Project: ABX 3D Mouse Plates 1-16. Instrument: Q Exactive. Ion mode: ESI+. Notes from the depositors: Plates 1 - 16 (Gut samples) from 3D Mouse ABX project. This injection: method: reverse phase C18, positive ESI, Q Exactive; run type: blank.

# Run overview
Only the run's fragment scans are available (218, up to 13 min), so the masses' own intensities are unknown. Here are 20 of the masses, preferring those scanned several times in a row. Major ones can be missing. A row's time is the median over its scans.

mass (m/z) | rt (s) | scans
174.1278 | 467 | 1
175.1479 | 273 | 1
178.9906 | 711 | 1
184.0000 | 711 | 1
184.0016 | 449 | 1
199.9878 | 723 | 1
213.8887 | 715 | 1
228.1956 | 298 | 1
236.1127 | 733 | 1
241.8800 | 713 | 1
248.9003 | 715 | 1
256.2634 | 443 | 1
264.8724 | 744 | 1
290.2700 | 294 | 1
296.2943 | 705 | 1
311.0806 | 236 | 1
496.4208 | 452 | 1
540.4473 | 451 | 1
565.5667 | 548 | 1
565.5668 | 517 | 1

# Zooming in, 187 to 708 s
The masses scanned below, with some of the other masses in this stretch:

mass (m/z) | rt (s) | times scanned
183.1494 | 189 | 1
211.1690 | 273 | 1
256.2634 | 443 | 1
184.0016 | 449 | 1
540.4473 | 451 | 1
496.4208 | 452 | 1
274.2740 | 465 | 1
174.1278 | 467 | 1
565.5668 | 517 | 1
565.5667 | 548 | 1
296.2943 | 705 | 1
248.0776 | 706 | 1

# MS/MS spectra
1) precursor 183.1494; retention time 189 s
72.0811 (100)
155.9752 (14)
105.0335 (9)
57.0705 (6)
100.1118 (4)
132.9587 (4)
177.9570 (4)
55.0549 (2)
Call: C10H19N2O+; most likely C10H18N2O as [M+H]+. No structure assigned. (p = 0.92).
Fragment ions: 100.1118: C6H14N+ | 72.0811: C4H10N+ | 57.0705: C4H9+

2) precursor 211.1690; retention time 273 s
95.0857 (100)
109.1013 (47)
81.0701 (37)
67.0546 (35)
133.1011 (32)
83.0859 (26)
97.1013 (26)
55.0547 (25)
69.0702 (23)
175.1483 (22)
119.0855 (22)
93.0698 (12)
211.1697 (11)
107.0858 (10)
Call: The ion is C13H23O2+. (p = 1.00).
Fragment ions: 211.1697: precursor | 175.1483: C13H19+ | 133.1011: C10H13+ | 109.1013: C8H13+ | 107.0858: C8H11+ | 97.1013: C7H13+ | 95.0857: C7H11+ | 93.0698: C7H9+ | 83.0859: C6H11+ | 81.0701: C6H9+ | 69.0702: C5H9+ | 67.0546: C5H7+ | 55.0547: C4H7+

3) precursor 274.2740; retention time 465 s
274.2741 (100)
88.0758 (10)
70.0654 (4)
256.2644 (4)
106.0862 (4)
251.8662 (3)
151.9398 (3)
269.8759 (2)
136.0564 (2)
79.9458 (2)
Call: The ion is C16H36NO2+. (p = 1.00).
Fragment ions: 274.2741: precursor | 256.2644: C16H34NO+ | 106.0862: C4H12NO2+ | 88.0758: C4H10NO+ | 70.0654: C4H8N+

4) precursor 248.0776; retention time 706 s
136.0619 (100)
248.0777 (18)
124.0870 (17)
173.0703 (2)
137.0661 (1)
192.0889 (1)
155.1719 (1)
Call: Tentative composition C10H10N5O3+. (p = 0.58).
Fragment ions: 248.0777: precursor | 136.0619: C5H6N5+

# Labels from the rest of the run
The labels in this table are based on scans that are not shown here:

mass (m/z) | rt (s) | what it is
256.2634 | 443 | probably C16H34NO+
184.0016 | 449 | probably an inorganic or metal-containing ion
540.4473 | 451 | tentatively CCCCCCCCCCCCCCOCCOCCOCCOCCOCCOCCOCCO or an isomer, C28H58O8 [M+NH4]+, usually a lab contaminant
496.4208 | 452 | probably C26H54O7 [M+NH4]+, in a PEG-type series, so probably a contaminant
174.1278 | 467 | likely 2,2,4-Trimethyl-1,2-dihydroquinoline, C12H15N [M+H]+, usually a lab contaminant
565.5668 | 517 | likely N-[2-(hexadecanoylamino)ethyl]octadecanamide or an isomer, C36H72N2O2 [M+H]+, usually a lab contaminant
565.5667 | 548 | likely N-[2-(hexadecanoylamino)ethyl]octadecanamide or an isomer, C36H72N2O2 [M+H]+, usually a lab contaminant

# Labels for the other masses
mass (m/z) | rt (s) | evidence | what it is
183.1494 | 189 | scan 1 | probably C10H18N2O [M+H]+
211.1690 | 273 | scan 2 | C13H23O2+
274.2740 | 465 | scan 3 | C16H36NO2+
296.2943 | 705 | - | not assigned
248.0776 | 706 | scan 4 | tentatively C10H10N5O3+